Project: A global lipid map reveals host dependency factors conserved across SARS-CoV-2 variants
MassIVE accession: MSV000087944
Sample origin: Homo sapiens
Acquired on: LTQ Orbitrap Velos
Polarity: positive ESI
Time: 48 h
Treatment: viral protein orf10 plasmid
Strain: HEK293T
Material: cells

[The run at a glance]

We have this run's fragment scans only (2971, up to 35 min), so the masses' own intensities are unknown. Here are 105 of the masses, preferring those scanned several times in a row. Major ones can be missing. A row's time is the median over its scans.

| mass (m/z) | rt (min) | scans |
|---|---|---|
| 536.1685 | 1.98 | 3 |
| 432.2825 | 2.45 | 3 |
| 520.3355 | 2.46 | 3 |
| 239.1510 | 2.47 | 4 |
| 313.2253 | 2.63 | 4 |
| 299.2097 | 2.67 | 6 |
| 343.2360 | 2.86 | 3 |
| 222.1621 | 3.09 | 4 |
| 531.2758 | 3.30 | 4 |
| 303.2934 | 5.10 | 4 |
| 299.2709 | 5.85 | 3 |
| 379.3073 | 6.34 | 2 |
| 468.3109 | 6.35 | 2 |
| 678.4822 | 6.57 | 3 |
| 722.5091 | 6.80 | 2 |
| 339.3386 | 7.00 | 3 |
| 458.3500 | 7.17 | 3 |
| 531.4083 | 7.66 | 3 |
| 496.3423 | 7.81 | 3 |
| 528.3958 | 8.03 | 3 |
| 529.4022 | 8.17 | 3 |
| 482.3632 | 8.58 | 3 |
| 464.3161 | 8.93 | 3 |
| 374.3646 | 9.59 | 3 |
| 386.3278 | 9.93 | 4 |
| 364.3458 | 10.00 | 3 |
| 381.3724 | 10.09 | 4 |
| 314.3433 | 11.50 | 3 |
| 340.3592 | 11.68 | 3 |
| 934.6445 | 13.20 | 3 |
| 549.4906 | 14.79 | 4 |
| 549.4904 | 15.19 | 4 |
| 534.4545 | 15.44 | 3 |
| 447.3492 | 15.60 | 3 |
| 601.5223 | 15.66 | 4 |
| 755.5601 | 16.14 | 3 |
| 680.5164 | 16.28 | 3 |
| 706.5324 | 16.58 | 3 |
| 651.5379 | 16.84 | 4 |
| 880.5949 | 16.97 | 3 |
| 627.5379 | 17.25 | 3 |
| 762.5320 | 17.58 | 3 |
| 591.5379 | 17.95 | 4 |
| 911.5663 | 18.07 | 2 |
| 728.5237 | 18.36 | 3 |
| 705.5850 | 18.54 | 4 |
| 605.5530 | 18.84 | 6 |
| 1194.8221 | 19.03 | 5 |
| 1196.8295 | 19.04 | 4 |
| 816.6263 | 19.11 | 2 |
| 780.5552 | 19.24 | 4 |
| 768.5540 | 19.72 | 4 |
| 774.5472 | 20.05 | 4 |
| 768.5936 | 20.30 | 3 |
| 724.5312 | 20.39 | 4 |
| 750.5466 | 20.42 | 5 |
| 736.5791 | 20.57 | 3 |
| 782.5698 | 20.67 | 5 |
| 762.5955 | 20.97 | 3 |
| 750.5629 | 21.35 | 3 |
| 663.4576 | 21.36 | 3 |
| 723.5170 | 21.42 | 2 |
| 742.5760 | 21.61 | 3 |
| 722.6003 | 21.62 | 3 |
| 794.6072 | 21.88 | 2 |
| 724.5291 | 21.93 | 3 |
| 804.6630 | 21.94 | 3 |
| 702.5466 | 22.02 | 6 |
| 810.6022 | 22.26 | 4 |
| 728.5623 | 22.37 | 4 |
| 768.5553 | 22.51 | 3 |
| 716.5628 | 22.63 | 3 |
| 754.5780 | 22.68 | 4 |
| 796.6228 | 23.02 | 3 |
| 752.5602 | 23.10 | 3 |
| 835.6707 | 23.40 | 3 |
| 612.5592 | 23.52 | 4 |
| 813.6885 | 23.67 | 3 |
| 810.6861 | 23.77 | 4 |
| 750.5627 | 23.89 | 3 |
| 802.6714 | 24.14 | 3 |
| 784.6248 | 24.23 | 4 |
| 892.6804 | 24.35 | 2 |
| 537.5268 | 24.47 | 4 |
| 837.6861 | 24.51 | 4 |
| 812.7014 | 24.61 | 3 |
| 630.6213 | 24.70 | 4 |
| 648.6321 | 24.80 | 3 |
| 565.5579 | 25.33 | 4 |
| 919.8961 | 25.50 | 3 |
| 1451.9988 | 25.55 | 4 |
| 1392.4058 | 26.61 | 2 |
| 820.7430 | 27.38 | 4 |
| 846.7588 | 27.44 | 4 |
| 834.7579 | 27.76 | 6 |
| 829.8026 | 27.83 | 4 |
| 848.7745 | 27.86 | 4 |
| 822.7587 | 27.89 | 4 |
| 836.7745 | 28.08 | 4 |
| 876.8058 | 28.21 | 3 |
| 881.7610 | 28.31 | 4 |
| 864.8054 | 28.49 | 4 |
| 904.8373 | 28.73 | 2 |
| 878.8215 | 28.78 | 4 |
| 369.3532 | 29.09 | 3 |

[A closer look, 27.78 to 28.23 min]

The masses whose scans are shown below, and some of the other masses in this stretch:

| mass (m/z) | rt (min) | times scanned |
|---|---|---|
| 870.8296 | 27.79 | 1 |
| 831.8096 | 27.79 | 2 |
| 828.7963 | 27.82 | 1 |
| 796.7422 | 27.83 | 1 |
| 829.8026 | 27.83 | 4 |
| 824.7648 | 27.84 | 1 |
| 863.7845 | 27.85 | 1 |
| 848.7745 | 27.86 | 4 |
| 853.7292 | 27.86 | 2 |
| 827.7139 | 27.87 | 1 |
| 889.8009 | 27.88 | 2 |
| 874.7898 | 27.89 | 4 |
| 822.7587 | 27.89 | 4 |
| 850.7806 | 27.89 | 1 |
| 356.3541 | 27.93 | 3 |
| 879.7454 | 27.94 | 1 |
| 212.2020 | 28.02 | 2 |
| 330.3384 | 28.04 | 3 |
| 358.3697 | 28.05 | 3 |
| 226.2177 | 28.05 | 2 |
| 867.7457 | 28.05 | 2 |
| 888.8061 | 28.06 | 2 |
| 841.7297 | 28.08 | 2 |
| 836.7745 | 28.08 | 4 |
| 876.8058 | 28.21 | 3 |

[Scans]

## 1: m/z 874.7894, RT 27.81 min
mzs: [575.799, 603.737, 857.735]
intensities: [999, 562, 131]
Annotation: The ion is C55H104NO6+. A better scan would help confirm this. Much of the strong signal is not assigned to this ion.

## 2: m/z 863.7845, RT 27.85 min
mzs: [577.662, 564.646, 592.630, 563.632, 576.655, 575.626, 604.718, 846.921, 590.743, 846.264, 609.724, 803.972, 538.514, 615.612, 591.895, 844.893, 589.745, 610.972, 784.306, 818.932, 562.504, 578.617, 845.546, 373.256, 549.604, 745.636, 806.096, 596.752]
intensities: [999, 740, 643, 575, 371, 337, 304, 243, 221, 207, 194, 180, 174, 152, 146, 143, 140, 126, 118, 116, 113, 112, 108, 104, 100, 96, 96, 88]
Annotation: Ion formula probably C53H103N2O6+. This ion alone may not settle the call.

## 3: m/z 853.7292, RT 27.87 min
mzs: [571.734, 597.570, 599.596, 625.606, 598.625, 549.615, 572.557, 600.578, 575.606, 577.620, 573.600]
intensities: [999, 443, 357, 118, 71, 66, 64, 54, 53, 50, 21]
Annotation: The ion is C53H98NaO6+. A better scan would help confirm this.

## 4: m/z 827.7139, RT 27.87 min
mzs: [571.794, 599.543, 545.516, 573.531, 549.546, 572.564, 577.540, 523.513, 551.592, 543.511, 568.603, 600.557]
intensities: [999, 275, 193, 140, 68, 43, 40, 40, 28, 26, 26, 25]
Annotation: Ion formula probably C51H96NaO6+. A better scan would help confirm this. Much of the strong signal is not assigned to this ion.

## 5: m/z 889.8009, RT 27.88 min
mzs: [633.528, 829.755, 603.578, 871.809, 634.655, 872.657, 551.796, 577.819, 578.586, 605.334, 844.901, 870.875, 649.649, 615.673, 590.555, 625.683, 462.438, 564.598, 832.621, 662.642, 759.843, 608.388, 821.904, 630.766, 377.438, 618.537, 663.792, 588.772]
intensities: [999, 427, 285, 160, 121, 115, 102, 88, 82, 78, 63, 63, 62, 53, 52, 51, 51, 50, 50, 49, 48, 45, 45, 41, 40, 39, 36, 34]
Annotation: Ion formula probably C55H105N2O6+. This ion alone may not settle the call.

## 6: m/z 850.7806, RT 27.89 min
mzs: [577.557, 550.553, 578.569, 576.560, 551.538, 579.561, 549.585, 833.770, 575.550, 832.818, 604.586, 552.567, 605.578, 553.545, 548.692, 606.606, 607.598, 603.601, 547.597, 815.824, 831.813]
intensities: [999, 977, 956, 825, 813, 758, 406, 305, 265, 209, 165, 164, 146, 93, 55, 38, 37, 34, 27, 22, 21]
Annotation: Ion formula probably C53H102NO6+. The selected precursor is its M+2 isotope peak.

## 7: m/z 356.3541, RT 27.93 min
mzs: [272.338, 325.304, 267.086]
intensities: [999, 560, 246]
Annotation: The ion is C22H46NO2+.

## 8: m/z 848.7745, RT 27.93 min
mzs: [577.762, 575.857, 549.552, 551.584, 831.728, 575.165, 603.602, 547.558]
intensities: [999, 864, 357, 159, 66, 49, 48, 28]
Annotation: Ion formula probably C53H102NO6+.

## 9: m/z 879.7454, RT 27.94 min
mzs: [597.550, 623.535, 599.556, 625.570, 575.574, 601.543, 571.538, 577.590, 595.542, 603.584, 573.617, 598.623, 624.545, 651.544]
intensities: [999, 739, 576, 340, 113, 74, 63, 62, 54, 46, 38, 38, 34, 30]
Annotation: C55H100NaO6+; most likely C55H100O6 as [M+Na]+. No structure assigned. A better scan would help confirm this. Estimated probability 0.82.
Peak assignments:
597.550 C37H73O5+
601.543 C36H73O6+

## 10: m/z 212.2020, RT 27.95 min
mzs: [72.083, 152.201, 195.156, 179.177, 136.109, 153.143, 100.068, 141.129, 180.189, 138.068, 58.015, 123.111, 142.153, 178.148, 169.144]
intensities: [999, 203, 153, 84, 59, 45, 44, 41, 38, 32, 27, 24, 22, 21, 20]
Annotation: Ion formula probably C13H26NO+. Much of the strong signal is not assigned to this ion.

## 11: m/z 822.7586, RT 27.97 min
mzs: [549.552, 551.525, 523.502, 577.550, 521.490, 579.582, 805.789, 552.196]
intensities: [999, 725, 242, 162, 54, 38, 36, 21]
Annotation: Ion formula probably C51H100NO6+. A better scan would help confirm this.

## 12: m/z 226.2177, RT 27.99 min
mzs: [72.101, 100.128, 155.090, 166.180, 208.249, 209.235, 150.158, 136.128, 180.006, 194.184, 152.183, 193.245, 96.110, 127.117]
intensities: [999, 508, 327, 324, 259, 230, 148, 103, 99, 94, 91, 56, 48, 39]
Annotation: Ion formula probably C14H28NO+. A better scan would help confirm this. Much of the strong signal is not assigned to this ion.

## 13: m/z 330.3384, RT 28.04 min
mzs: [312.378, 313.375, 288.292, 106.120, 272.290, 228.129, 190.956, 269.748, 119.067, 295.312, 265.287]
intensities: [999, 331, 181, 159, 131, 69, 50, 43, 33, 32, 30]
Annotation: Ion formula probably C20H44NO2+. Much of the strong signal is not assigned to this ion.

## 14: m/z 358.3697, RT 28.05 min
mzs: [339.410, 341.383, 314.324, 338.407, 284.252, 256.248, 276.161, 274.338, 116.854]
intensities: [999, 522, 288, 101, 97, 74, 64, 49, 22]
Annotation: Ion formula probably C22H48NO2+.

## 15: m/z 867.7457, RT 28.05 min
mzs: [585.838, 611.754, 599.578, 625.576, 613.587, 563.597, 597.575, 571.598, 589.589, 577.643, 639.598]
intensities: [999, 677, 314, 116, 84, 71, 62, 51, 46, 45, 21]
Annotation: The ion is C54H100NaO6+. A better scan would help confirm this. Much of the strong signal is not assigned to this ion.

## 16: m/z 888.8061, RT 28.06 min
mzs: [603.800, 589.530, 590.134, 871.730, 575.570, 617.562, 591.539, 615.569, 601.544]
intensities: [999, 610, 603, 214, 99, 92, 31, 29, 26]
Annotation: Ion formula probably C56H106NO6+. A better scan would help confirm this.

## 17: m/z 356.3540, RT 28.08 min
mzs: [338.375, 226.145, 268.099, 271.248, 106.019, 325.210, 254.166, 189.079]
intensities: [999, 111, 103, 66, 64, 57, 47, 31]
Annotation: Ion formula probably C22H46NO2+. Much of the strong signal is not assigned to this ion.

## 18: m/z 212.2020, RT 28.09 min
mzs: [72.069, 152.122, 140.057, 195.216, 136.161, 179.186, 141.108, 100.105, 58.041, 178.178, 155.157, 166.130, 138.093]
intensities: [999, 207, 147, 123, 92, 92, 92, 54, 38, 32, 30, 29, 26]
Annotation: Ion formula probably C13H26NO+. Much of the strong signal is not assigned to this ion.

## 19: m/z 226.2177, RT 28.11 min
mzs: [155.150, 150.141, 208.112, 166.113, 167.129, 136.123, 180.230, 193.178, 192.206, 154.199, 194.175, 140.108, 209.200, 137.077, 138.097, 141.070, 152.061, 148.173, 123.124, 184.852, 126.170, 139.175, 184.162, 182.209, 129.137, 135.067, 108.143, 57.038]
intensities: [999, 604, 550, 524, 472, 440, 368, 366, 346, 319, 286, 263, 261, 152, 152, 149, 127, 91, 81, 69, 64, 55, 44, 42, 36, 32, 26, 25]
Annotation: The ion is C14H28NO+. A better scan would help confirm this. Much of the strong signal is not assigned to this ion.

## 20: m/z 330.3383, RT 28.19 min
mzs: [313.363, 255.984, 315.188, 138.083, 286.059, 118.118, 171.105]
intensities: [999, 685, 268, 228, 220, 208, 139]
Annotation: Ion formula probably C20H44NO2+. Much of the strong signal is not assigned to this ion.

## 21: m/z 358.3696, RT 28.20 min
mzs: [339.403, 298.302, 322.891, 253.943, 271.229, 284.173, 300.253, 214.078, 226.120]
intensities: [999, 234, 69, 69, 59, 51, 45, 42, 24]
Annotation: Ion formula probably C22H48NO2+.

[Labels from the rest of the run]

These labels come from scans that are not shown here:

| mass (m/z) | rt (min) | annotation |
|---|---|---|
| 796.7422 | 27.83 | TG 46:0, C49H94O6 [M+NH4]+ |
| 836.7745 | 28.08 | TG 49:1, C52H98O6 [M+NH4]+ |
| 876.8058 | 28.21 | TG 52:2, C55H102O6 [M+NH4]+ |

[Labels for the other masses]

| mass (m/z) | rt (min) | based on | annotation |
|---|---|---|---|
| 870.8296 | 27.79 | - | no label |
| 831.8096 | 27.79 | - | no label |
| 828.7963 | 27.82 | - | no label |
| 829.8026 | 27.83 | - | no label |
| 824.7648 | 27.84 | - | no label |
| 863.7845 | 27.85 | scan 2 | tentatively C53H103N2O6+ |
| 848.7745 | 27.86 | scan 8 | tentatively C53H102NO6+ |
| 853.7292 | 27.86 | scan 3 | probably C53H98NaO6+ |
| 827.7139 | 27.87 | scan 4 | tentatively C51H96NaO6+ (the spectrum may be mixed) |
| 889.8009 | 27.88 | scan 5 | tentatively C55H105N2O6+ |
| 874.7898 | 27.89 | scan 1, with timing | probably [M+NH4]+ of the molecule that gives 879.7454 (C55H100O6) |
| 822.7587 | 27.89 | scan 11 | tentatively C51H100NO6+ |
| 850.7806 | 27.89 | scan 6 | perhaps an isotope peak of C53H102NO6+ |
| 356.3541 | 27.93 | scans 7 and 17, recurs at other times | probably C22H46NO2+ (perhaps background, or a peak's tail) |
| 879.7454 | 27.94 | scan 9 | probably C55H100O6 [M+Na]+ |
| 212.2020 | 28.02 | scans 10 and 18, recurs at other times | tentatively C13H26NO+ (the spectrum may be mixed) (perhaps background, or a peak's tail) |
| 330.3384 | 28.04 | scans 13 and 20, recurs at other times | tentatively C20H44NO2+ (the spectrum may be mixed) (perhaps background, or a peak's tail) |
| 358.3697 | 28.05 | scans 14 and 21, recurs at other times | tentatively C22H48NO2+ (perhaps background, or a peak's tail) |
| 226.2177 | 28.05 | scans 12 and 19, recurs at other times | tentatively C14H28NO+ (the spectrum may be mixed) (perhaps background, or a peak's tail) |
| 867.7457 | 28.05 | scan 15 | probably C54H100NaO6+ (the spectrum may be mixed) |
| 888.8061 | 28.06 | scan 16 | tentatively C56H106NO6+ |
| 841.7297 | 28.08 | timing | probably [M+Na]+ of the molecule that gives 836.7745 (TG 49:1) |

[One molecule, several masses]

- At 27.94 min, 2 masses probably come from one molecule, C55H100O6: 879.7454 [M+Na]+ and 874.7898 [M+NH4]+.
- At 28.08 min, 2 masses probably come from one molecule, TG 49:1 (C52H98O6): 836.7745 [M+NH4]+ and 841.7297 [M+Na]+.